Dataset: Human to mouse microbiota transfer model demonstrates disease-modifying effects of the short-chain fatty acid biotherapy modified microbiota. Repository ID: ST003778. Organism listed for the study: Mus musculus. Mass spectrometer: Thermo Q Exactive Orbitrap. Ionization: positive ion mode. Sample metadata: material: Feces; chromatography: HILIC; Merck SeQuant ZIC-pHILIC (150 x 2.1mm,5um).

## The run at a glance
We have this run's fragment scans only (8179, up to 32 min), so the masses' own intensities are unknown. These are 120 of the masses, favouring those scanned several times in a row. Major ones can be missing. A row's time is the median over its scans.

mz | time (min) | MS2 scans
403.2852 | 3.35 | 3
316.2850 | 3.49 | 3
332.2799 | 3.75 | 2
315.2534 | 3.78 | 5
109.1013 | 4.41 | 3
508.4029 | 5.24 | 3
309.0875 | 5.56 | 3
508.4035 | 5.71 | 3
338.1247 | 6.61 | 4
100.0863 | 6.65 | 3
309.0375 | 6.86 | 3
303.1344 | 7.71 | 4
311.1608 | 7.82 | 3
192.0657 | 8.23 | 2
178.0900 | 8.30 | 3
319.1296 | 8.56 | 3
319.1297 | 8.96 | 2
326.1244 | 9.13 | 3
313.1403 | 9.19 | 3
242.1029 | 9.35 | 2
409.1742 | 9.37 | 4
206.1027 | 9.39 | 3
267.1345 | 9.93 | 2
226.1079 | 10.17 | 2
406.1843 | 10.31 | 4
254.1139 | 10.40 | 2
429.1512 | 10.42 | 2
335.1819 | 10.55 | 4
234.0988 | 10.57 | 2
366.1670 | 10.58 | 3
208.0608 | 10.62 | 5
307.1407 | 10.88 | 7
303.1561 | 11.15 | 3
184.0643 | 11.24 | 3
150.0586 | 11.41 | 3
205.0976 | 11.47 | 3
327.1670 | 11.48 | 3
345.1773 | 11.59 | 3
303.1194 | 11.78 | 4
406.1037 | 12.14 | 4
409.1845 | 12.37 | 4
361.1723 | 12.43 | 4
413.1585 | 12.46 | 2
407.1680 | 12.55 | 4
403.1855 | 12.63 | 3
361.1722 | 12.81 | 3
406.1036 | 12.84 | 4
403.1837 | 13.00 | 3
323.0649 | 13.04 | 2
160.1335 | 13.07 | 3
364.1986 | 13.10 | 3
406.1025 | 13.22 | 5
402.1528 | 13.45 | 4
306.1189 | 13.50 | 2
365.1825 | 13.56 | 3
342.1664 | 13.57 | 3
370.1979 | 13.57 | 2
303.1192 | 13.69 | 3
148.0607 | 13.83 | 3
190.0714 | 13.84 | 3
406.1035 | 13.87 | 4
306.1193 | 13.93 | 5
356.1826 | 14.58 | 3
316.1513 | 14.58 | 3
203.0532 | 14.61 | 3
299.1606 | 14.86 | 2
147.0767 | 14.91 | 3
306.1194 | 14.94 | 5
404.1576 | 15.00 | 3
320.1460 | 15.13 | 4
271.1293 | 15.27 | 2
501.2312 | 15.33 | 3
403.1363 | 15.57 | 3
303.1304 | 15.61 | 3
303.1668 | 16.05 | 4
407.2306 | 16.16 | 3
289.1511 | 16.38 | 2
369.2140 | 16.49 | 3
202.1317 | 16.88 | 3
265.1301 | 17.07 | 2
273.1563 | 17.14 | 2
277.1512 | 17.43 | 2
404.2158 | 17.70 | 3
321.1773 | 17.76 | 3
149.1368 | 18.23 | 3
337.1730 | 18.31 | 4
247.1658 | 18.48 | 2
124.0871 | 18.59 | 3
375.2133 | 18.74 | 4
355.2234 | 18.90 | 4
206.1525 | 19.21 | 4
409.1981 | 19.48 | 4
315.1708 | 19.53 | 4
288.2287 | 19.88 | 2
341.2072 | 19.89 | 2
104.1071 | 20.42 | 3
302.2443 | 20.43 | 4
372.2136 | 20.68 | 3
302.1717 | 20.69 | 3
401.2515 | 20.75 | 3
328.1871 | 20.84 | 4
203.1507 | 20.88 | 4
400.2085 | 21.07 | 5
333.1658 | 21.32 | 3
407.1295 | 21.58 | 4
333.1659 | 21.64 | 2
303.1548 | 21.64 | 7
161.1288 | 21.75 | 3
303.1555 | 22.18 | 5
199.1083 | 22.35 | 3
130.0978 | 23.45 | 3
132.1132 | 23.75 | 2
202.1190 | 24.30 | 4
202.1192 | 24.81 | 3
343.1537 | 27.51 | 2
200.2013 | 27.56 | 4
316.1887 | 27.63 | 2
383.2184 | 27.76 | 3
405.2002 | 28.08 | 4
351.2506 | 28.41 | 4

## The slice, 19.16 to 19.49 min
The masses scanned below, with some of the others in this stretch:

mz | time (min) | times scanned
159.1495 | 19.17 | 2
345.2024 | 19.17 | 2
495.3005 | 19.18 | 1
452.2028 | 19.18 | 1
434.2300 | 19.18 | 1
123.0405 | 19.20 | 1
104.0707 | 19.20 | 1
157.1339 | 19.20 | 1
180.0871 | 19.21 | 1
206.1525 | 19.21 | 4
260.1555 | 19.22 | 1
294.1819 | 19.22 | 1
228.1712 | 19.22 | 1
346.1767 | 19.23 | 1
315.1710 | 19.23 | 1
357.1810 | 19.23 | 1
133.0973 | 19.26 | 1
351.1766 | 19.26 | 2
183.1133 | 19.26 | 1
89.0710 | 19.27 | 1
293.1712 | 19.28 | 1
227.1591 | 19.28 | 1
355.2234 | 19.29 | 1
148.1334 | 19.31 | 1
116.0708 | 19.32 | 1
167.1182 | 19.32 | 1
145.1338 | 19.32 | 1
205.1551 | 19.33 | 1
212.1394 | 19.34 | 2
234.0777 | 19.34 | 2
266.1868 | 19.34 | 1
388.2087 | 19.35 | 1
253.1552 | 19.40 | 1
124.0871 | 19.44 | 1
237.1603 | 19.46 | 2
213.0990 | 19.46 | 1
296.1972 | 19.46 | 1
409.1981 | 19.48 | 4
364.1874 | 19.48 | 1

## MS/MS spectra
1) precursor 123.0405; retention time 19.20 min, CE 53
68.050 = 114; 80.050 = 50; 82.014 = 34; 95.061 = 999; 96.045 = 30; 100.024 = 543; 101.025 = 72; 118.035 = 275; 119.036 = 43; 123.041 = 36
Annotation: Not annotated.

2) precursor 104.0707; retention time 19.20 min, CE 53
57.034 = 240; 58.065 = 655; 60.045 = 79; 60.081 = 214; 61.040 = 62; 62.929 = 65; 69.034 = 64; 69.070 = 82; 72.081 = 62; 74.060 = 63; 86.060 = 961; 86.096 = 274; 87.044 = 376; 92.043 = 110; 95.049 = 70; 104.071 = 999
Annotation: C4H10NO2+; most likely C4H9NO2 as [M+H]+. No structure assigned.
Annotated peaks: 104.071 C4H10NO2+ precursor | 87.044 C4H7O2+ loss of NH3 | 86.060 C4H8NO+ loss of H2O | 74.060 C3H8NO+ loss of CH2O | 69.034 C4H5O+ loss of H2O + NH3 | 60.081 C3H10N+ loss of CO2 | 60.045 C2H6NO+ loss of C2H4O | 58.065 C3H8N+ loss of CH2O2 | 57.034 C3H5O+ loss of CH5NO

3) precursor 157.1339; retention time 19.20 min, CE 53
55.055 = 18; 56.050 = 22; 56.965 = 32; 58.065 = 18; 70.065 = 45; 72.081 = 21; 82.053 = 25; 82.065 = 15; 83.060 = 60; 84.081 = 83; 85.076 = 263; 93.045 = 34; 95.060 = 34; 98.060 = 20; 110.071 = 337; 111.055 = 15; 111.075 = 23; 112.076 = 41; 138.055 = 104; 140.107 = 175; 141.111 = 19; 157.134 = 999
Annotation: Best ion formula, uncertain: C8H17N2O+.
Annotated peaks: 157.134 C8H17N2O+ precursor | 140.107 C8H14NO+ loss of NH3 | 112.076 C6H10NO+ loss of C2H7N | 98.060 C5H8NO+ loss of C3H9N | 95.060 C5H7N2+ | 85.076 C4H9N2+ loss of C4H8O | 84.081 C5H10N+ loss of C3H7NO | 83.060 C4H7N2+ loss of C4H10O | 82.065 C5H8N+ loss of C3H9NO | 72.081 C4H10N+ loss of C4H7NO | 70.065 C4H8N+ loss of C4H9NO | 58.065 C3H8N+ loss of C5H9NO | 56.050 C3H6N+ | 55.055 C4H7+

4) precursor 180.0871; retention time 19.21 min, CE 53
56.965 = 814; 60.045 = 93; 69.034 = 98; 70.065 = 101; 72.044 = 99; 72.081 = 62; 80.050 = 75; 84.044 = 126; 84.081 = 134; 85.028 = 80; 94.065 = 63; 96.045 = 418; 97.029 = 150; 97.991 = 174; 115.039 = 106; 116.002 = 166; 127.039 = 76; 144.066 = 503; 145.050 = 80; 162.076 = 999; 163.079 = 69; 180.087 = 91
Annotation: C6H14NO5+; most likely C6H13NO5 as [M+H]+. No structure assigned.
Structure candidates for C6H13NO5 [M+H]+, most likely first: Glucosamine, NC1C(O)OC(CO)C(O)C1O, p=7% | 3-amino-3-deoxy-glucopyranose, NC1C(O)C(O)OC(CO)C1O, p=7% | 6-iminohexane-1,2,3,4,5-pentol, N=CC(O)C(O)C(O)C(O)CO, p=7% | 2-amino-3,4,5,6-tetrahydroxyhexanal, NC(C=O)C(O)C(O)C(O)CO, p=5% | something else, p=74%
Annotated peaks: 180.087 C6H14NO5+ precursor | 162.076 C6H12NO4+ loss of H2O | 145.050 C6H9O4+ loss of H2O + NH3 | 144.066 C6H10NO3+ loss of 2 H2O | 127.039 C6H7O3+ loss of 2 H2O + NH3 | 115.039 C5H7O3+ | 97.029 C5H5O2+ | 96.045 C5H6NO+ | 85.028 C4H5O2+ | 84.081 C5H10N+ loss of CH4O5 | 84.044 C4H6NO+ | 80.050 C5H6N+ | 72.081 C4H10N+ | 72.044 C3H6NO+ | 70.065 C4H8N+ | 69.034 C4H5O+ | 60.045 C2H6NO+

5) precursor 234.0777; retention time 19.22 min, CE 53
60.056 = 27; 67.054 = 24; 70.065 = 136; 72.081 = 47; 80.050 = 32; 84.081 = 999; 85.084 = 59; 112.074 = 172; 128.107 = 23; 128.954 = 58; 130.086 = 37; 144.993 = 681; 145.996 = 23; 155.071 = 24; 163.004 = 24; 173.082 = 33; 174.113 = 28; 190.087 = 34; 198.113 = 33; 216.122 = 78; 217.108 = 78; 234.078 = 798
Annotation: Best ion formula, uncertain: C7H17NNaO4S+. The call may need more than this one scan.
Structure candidates for C7H17NO4S [M+Na]+, most likely first: C[N+](C)(CCO)CCCS(=O)(=O)[O-], p=32% | something else, p=68%
Annotated peaks: 234.078 C7H17NNaO4S+ precursor | 144.993 C3H6NaO3S+ loss of C4H11NO | 112.074 C4H11NNaO+ | 84.081 C5H10N+ | 72.081 C4H10N+ | 70.065 C4H8N+

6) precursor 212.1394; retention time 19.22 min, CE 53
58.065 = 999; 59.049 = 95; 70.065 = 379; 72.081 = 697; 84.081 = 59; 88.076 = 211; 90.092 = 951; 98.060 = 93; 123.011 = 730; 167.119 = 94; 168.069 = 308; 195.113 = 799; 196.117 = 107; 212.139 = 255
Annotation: Ion formula C10H18N3O2+; adduct and structure open.
Structure candidates, most likely first: NCCCC1NC(=O)C2CCCN2C1=O as [M+H]+, p=7% | O=C1C2CCCN2C(=O)C2CCCN12 as [M+NH4]+, p=5% | something else, p=88%
Annotated peaks: 212.139 C10H18N3O2+ precursor | 195.113 C10H15N2O2+ loss of NH3 | 167.119 C9H15N2O+ loss of CH3NO | 98.060 C5H8NO+ | 90.092 C4H12NO+ | 88.076 C4H10NO+ | 84.081 C5H10N+ | 72.081 C4H10N+ | 70.065 C4H8N+ | 59.049 C3H7O+ | 58.065 C3H8N+

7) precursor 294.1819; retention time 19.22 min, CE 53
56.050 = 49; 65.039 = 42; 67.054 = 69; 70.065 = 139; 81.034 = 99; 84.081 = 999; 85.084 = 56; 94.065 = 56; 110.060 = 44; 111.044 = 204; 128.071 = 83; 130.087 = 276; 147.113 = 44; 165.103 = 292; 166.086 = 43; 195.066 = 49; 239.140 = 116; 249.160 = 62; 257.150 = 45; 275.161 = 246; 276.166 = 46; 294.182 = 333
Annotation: Ion formula C15H24N3O3+; adduct and structure open. Likely class: Carboxylic acids and derivatives.
Annotated peaks: 294.182 C15H24N3O3+ precursor | 249.160 C14H21N2O2+ loss of CH3NO | 239.140 C12H19N2O3+ loss of C3H5N | 166.086 C9H12NO2+ | 165.103 C9H13N2O+ | 147.113 C6H15N2O2+ | 130.087 C6H12NO2+ | 128.071 C6H10NO2+ | 111.044 C6H7O2+ | 110.060 C6H8NO+ | 94.065 C6H8N+ | 84.081 C5H10N+ | 81.034 C5H5O+ | 70.065 C4H8N+ | 67.054 C5H7+ | 65.039 C5H5+ | 56.050 C3H6N+

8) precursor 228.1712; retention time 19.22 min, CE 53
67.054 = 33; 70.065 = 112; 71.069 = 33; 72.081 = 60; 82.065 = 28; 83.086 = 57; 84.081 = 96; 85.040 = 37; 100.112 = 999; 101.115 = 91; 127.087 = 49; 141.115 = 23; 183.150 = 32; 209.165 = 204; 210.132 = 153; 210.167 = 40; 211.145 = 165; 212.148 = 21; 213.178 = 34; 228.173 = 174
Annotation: Best ion formula, uncertain: C11H22N3O2+. The spectrum may be mixed.
Annotated peaks: 228.173 C11H22N3O2+ precursor | 211.145 C11H19N2O2+ loss of NH3 | 127.087 C6H11N2O+ | 100.112 C6H14N+ | 84.081 C5H10N+ | 83.086 C6H11+ | 72.081 C4H10N+ | 70.065 C4H8N+

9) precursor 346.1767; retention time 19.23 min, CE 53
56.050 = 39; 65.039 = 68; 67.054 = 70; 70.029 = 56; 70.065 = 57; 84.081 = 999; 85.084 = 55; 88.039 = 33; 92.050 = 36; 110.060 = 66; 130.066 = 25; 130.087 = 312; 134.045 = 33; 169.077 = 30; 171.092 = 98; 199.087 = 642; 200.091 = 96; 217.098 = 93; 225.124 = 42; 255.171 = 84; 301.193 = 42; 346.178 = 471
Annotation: Formula candidates: C18H24N3O4+ 0.82. If right, neutral C18H23N3O4, [M+H]+. If C18H24N3O4+: assigned ions: 225.124 C11H17N2O3+, 217.098 C12H13N2O2+, 199.087 C12H11N2O+, 171.092 C11H11N2+, 130.087 C6H12NO2+, 110.060 C6H8NO+, 84.081 C5H10N+, 70.065 C4H8N+, 70.029 C3H4NO+, 67.054 C5H7+, 65.039 C5H5+.

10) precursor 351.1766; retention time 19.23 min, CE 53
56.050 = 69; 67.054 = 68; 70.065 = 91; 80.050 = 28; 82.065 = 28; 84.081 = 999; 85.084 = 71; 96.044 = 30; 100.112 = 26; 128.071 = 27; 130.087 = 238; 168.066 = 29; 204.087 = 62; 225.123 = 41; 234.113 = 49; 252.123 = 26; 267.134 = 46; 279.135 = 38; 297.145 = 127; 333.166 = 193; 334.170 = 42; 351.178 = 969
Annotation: C14H27N2O8+; most likely C14H26N2O8 as [M+H]+. No structure assigned.
Annotated peaks: 351.178 C14H27N2O8+ precursor | 333.166 C14H25N2O7+ loss of H2O | 297.145 C14H21N2O5+ loss of 3 H2O | 267.134 C13H19N2O4+ | 234.113 C13H16NO3+ | 225.123 C11H17N2O3+ | 204.087 C8H14NO5+ | 130.087 C6H12NO2+ | 84.081 C5H10N+ | 70.065 C4H8N+ | 67.054 C5H7+ | 56.050 C3H6N+

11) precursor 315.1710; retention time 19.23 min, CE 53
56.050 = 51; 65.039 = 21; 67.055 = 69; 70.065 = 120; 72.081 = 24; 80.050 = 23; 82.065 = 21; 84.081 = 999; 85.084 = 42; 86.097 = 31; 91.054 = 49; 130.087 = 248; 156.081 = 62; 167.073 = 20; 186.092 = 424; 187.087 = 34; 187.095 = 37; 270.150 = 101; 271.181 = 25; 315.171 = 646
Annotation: Ion formula C18H23N2O3+; adduct and structure open.
Annotated peaks: 315.171 C18H23N2O3+ precursor | 270.150 C17H20NO2+ loss of CH3NO | 186.092 C12H12NO+ | 156.081 C11H10N+ | 130.087 C6H12NO2+ | 91.054 C7H7+ | 84.081 C5H10N+ | 70.065 C4H8N+ | 67.055 C5H7+ | 56.050 C3H6N+

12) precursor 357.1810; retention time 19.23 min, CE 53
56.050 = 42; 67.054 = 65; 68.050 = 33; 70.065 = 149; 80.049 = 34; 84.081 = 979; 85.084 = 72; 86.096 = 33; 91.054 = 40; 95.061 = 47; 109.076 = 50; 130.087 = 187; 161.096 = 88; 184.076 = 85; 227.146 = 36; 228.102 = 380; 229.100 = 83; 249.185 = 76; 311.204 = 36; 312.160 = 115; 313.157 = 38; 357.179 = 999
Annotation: Mass differences fit CH3NO to 312.160. By mass alone: 130.087 C6H12NO2+, 109.076 C6H9N2+, 84.081 C5H10N+, 70.065 C4H8N+, 67.054 C5H7+. Possible markers: 84.081 (lysine or pipecolate immonium), 70.065 (proline immonium). Formula candidates: C20H25N2O4+ 0.48.

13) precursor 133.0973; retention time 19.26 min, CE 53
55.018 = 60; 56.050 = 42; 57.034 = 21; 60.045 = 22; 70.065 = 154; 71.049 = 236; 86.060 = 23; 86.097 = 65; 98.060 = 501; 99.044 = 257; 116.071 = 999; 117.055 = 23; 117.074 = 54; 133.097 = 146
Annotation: Ion formula C5H13N2O2+; adduct and structure open.
Structure candidates for C5H12N2O2 [M+H]+, most likely first: 4-amino-5-hydroxypentanamide, NC(=O)CCC(N)CO, p=18% | 5-amino-4-hydroxypentanamide, NCC(O)CCC(N)=O, p=4% | something else, p=78%
Annotated peaks: 133.097 C5H13N2O2+ precursor | 116.071 C5H10NO2+ loss of NH3 | 98.060 C5H8NO+ loss of H2O + NH3 | 71.049 C4H7O+ loss of CH6N2O | 70.065 C4H8N+ loss of CH5NO2 | 56.050 C3H6N+ loss of C2H7NO2 | 55.018 C3H3O+

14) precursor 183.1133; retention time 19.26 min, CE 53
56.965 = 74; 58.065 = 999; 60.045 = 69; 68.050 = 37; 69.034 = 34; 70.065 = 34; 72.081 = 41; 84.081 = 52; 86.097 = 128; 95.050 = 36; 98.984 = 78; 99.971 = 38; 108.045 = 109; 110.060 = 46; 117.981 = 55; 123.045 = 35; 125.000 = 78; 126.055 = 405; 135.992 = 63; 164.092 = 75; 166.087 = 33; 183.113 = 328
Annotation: Ion formula C9H15N2O2+; adduct and structure open. Possibly formed in the source.
Annotated peaks: 183.113 C9H15N2O2+ precursor | 126.055 C6H8NO2+ loss of C3H7N | 110.060 C6H8NO+ loss of C3H7NO | 108.045 C6H6NO+ loss of C3H9NO | 86.097 C5H12N+ loss of C4H3NO2 | 84.081 C5H10N+ loss of C4H5NO2 | 72.081 C4H10N+ | 60.045 C2H6NO+ | 58.065 C3H8N+

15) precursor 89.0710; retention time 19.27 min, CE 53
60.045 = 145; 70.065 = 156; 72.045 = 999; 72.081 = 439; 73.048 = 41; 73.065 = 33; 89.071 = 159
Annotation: C3H9N2O+; most likely C3H8N2O as [M+H]+. No structure assigned.
Structure candidates for C3H8N2O [M+H]+, most likely first: beta-alaninamide, NCCC(N)=O, p=29% | 1,1-Dimethylurea, CN(C)C(N)=O, p=8% | something else, p=63%
Annotated peaks: 89.071 C3H9N2O+ precursor | 72.045 C3H6NO+ loss of NH3 | 60.045 C2H6NO+ loss of CH3N

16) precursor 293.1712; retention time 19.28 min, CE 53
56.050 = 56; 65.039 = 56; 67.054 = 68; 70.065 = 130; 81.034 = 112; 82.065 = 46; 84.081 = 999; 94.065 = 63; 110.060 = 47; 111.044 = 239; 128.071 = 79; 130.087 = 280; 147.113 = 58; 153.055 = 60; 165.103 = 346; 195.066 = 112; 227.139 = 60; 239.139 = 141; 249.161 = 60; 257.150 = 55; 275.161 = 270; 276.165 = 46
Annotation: C12H25N2O6+; most likely C12H24N2O6 as [M+H]+. No structure assigned. Likely class: Carboxylic acids and derivatives.
Annotated peaks: 275.161 C12H23N2O5+ loss of H2O | 257.150 C12H21N2O4+ loss of 2 H2O | 239.139 C12H19N2O3+ loss of 3 H2O | 227.139 C11H19N2O3+ | 165.103 C9H13N2O+ | 153.055 C8H9O3+ | 147.113 C6H15N2O2+ | 130.087 C6H12NO2+ | 128.071 C6H10NO2+ | 111.044 C6H7O2+ | 110.060 C6H8NO+ | 94.065 C6H8N+ | 84.081 C5H10N+ | 82.065 C5H8N+ | 81.034 C5H5O+ | 70.065 C4H8N+ | 67.054 C5H7+ | 65.039 C5H5+ | 56.050 C3H6N+

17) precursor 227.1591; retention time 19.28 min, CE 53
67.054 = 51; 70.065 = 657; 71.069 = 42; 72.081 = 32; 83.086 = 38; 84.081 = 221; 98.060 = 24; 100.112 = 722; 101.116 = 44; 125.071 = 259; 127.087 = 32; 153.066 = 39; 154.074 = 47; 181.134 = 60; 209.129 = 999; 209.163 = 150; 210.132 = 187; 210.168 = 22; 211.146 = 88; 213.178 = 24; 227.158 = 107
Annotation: C11H20N3O2+; most likely C11H19N3O2 as [M+H]+. No structure assigned. Likely class: Carboxylic acids and derivatives. What was isolated is the M+1 isotope of that ion. The spectrum may be mixed.

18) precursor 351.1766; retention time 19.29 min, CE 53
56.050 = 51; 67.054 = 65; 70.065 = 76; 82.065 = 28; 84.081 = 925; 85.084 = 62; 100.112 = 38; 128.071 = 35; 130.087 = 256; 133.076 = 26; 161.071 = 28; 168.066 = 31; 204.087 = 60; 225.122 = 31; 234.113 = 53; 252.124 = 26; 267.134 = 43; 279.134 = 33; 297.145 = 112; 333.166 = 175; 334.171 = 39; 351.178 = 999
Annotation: C14H27N2O8+; most likely C14H26N2O8 as [M+H]+. No structure assigned.
Annotated peaks: 351.178 C14H27N2O8+ precursor | 333.166 C14H25N2O7+ loss of H2O | 297.145 C14H21N2O5+ loss of 3 H2O | 267.134 C13H19N2O4+ | 234.113 C13H16NO3+ | 204.087 C8H14NO5+ | 130.087 C6H12NO2+ | 100.112 C6H14N+ | 84.081 C5H10N+ | 70.065 C4H8N+ | 67.054 C5H7+ | 56.050 C3H6N+

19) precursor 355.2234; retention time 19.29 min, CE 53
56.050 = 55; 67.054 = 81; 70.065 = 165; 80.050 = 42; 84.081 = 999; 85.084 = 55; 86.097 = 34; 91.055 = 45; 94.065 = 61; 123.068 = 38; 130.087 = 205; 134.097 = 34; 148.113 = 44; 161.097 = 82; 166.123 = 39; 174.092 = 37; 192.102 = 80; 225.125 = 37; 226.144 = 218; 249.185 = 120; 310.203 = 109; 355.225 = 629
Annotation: Best ion formula, uncertain: C18H31N2O5+.
Annotated peaks: 355.225 C18H31N2O5+ precursor | 249.185 C16H25O2+ | 226.144 C12H20NO3+ | 192.102 C11H14NO2+ | 161.097 C11H13O+ | 148.113 C10H14N+ | 130.087 C6H12NO2+ | 94.065 C6H8N+ | 91.055 C7H7+ | 84.081 C5H10N+ | 80.050 C5H6N+ | 70.065 C4H8N+ | 67.054 C5H7+ | 56.050 C3H6N+

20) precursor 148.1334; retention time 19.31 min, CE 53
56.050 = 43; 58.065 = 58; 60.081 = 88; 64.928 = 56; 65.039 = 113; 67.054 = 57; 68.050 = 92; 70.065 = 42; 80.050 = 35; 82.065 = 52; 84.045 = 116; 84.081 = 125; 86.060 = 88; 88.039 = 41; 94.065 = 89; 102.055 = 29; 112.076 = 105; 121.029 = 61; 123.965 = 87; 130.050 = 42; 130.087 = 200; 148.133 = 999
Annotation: Best ion formula, uncertain: C7H18NO2+. The spectrum may be mixed.

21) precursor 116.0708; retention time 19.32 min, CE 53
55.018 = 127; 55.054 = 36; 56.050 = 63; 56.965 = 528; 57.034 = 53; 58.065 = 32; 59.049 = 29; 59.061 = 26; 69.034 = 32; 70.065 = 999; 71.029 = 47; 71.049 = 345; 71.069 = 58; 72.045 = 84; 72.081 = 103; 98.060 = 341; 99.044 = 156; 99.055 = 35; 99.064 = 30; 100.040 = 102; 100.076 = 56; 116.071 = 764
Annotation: Ion formula C5H10NO2+; adduct and structure open.
Annotated peaks: 116.071 C5H10NO2+ precursor | 100.040 C4H6NO2+ loss of CH4 | 99.044 C5H7O2+ loss of NH3 | 98.060 C5H8NO+ loss of H2O | 72.081 C4H10N+ loss of CO2 | 72.045 C3H6NO+ loss of C2H4O | 71.049 C4H7O+ loss of CH3NO | 70.065 C4H8N+ loss of CH2O2 | 57.034 C3H5O+ loss of C2H5NO | 56.050 C3H6N+ loss of C2H4O2 | 55.018 C3H3O+ loss of C2H7NO

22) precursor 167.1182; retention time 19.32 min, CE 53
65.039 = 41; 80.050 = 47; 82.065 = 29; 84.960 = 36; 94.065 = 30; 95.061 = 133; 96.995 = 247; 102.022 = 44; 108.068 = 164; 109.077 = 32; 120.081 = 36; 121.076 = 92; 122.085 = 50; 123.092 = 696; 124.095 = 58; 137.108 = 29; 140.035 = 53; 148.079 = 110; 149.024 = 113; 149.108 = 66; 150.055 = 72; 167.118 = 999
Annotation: Ion formula C9H15N2O+; adduct and structure open.
Annotated peaks: 167.118 C9H15N2O+ precursor | 149.108 C9H13N2+ loss of H2O | 137.108 C8H13N2+ loss of CH2O | 123.092 C7H11N2+ loss of C2H4O | 121.076 C7H9N2+ loss of C2H6O | 120.081 C8H10N+ loss of CH5NO | 109.077 C6H9N2+ loss of C3H6O | 108.068 C6H8N2+• | 95.061 C5H7N2+ loss of C4H8O | 94.065 C6H8N+ loss of C3H7NO | 82.065 C5H8N+ loss of C4H7NO | 80.050 C5H6N+ loss of C4H9NO | 65.039 C5H5+

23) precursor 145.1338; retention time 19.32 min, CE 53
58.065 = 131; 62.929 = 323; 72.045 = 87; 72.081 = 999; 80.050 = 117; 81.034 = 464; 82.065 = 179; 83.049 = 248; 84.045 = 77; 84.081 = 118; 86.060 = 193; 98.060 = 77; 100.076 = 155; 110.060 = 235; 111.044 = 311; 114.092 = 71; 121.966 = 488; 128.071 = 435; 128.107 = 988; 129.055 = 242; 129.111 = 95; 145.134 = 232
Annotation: Ion formula C7H17N2O+; adduct and structure open.

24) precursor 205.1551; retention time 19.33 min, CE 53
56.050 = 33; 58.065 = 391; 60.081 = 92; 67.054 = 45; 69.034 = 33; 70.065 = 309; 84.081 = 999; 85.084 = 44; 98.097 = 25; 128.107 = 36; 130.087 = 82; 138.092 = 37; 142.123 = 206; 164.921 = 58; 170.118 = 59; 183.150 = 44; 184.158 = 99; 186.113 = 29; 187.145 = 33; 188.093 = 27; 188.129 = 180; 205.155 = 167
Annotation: C9H21N2O3+; most likely C9H20N2O3 as [M+H]+. No structure assigned.
Structure candidates for C9H20N2O3 [M+H]+, most likely first: 6-amino-2-(2-hydroxypropylamino)hexanoic acid, CC(O)CNC(CCCCN)C(=O)O, p=14% | CC(O)CNCCCCC(N)C(=O)O (in silico), p=9% | 2-amino-6-(1-hydroxypropan-2-ylamino)hexanoic acid, CC(CO)NCCCCC(N)C(=O)O, p=8% | CC(CO)NC(CCCCN)C(=O)O, p=5% | something else, p=64%
Annotated peaks: 205.155 C9H21N2O3+ precursor | 188.129 C9H18NO3+ loss of NH3 | 170.118 C9H16NO2+ loss of H2O + NH3 | 142.123 C8H16NO+ loss of CH5NO2 | 130.087 C6H12NO2+ loss of C3H9NO | 84.081 C5H10N+ | 70.065 C4H8N+ | 67.054 C5H7+ | 60.081 C3H10N+ | 58.065 C3H8N+

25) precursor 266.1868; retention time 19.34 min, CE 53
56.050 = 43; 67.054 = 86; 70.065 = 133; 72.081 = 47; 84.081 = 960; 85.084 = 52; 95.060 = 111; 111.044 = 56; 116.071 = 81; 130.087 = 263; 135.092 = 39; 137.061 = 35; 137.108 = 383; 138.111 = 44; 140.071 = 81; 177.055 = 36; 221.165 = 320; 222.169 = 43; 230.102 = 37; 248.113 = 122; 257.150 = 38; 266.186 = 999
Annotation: Ion formula C14H24N3O2+; adduct and structure open. Likely class: Carboxylic acids and derivatives.
Annotated peaks: 266.186 C14H24N3O2+ precursor | 221.165 C13H21N2O+ loss of CH3NO | 140.071 C7H10NO2+ | 137.108 C8H13N2+ | 135.092 C8H11N2+ | 130.087 C6H12NO2+ | 116.071 C5H10NO2+ | 111.044 C6H7O2+ | 95.060 C5H7N2+ | 84.081 C5H10N+ | 72.081 C4H10N+ | 70.065 C4H8N+ | 67.054 C5H7+ | 56.050 C3H6N+

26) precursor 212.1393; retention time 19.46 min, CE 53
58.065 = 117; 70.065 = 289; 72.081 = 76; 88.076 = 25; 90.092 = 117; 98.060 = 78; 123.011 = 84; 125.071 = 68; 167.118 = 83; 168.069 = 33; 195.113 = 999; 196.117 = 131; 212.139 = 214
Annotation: Ion formula C10H18N3O2+; adduct and structure open.
Structure candidates, most likely first: O=C1C2CCCN2C(=O)C2CCCN12 as [M+NH4]+, p=17% | NCCCC1NC(=O)C2CCCN2C1=O as [M+H]+, p=4% | something else, p=79%
Annotated peaks: 212.139 C10H18N3O2+ precursor | 195.113 C10H15N2O2+ loss of NH3 | 167.118 C9H15N2O+ loss of CH3NO | 125.071 C6H9N2O+ loss of C4H9NO | 98.060 C5H8NO+ | 90.092 C4H12NO+ | 72.081 C4H10N+ | 70.065 C4H8N+ | 58.065 C3H8N+

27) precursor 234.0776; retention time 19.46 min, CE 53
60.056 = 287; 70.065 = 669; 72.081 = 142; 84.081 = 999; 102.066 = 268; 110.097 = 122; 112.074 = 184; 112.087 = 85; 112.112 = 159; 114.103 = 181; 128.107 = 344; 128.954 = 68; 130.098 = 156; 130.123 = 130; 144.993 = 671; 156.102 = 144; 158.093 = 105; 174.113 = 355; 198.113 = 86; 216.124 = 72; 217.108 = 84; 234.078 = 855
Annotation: Best ion formula, uncertain: C7H17NNaO4S+. The call may need more than this one scan.
Structure candidates for C7H17NO4S [M+Na]+, most likely first: C[N+](C)(CCO)CCCS(=O)(=O)[O-], p=32% | something else, p=68%
Annotated peaks: 234.078 C7H17NNaO4S+ precursor | 144.993 C3H6NaO3S+ loss of C4H11NO | 130.123 C7H16NO+ | 128.107 C7H14NO+ | 112.112 C7H14N+ | 112.074 C4H11NNaO+ | 110.097 C7H12N+ | 84.081 C5H10N+ | 72.081 C4H10N+ | 70.065 C4H8N+

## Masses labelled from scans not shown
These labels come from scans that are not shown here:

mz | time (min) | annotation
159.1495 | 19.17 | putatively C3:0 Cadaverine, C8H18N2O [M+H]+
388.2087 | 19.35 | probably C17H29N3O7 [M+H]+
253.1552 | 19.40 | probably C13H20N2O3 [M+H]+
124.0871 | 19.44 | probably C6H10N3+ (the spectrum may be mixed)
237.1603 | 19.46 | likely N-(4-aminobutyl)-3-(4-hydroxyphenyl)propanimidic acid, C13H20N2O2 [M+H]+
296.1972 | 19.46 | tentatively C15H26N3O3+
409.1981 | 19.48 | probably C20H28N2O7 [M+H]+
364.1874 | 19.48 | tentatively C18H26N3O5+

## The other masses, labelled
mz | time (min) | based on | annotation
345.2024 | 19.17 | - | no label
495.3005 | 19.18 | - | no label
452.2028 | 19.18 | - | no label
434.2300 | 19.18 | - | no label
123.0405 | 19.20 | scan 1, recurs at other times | no label (perhaps background, or a peak's tail)
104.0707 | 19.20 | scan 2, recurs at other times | probably C4H9NO2 [M+H]+ (perhaps background, or a peak's tail)
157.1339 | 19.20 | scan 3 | tentatively C8H17N2O+
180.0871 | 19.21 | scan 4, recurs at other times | probably C6H13NO5 [M+H]+ (perhaps background, or a peak's tail)
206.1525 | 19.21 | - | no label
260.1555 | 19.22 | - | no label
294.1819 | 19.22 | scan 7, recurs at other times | C15H24N3O3+ (perhaps background, or a peak's tail)
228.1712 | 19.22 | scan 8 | tentatively C11H22N3O2+ (the spectrum may be mixed)
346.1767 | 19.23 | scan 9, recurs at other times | no label (perhaps background, or a peak's tail)
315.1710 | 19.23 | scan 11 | C18H23N2O3+
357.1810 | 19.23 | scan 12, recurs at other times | no label (perhaps background, or a peak's tail)
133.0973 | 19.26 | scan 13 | C5H13N2O2+
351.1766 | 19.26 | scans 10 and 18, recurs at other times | probably C14H26N2O8 [M+H]+ (perhaps background, or a peak's tail)
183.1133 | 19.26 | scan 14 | C9H15N2O2+
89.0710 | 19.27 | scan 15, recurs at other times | probably C3H8N2O [M+H]+ (perhaps background, or a peak's tail)
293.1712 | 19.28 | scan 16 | probably C12H24N2O6 [M+H]+
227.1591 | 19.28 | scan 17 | perhaps an isotope peak of C11H20N3O2+
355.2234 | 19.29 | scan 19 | tentatively C18H31N2O5+
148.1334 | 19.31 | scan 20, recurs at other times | tentatively C7H18NO2+ (the spectrum may be mixed) (perhaps background, or a peak's tail)
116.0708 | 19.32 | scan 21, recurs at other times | C5H10NO2+ (perhaps background, or a peak's tail)
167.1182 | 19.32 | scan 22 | C9H15N2O+
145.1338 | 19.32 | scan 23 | probably C7H17N2O+
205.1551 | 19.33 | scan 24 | probably C9H20N2O3 [M+H]+
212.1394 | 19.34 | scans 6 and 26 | C10H18N3O2+
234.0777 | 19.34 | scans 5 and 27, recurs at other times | tentatively C7H17NNaO4S+ (perhaps background, or a peak's tail)
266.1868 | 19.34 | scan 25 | C14H24N3O2+
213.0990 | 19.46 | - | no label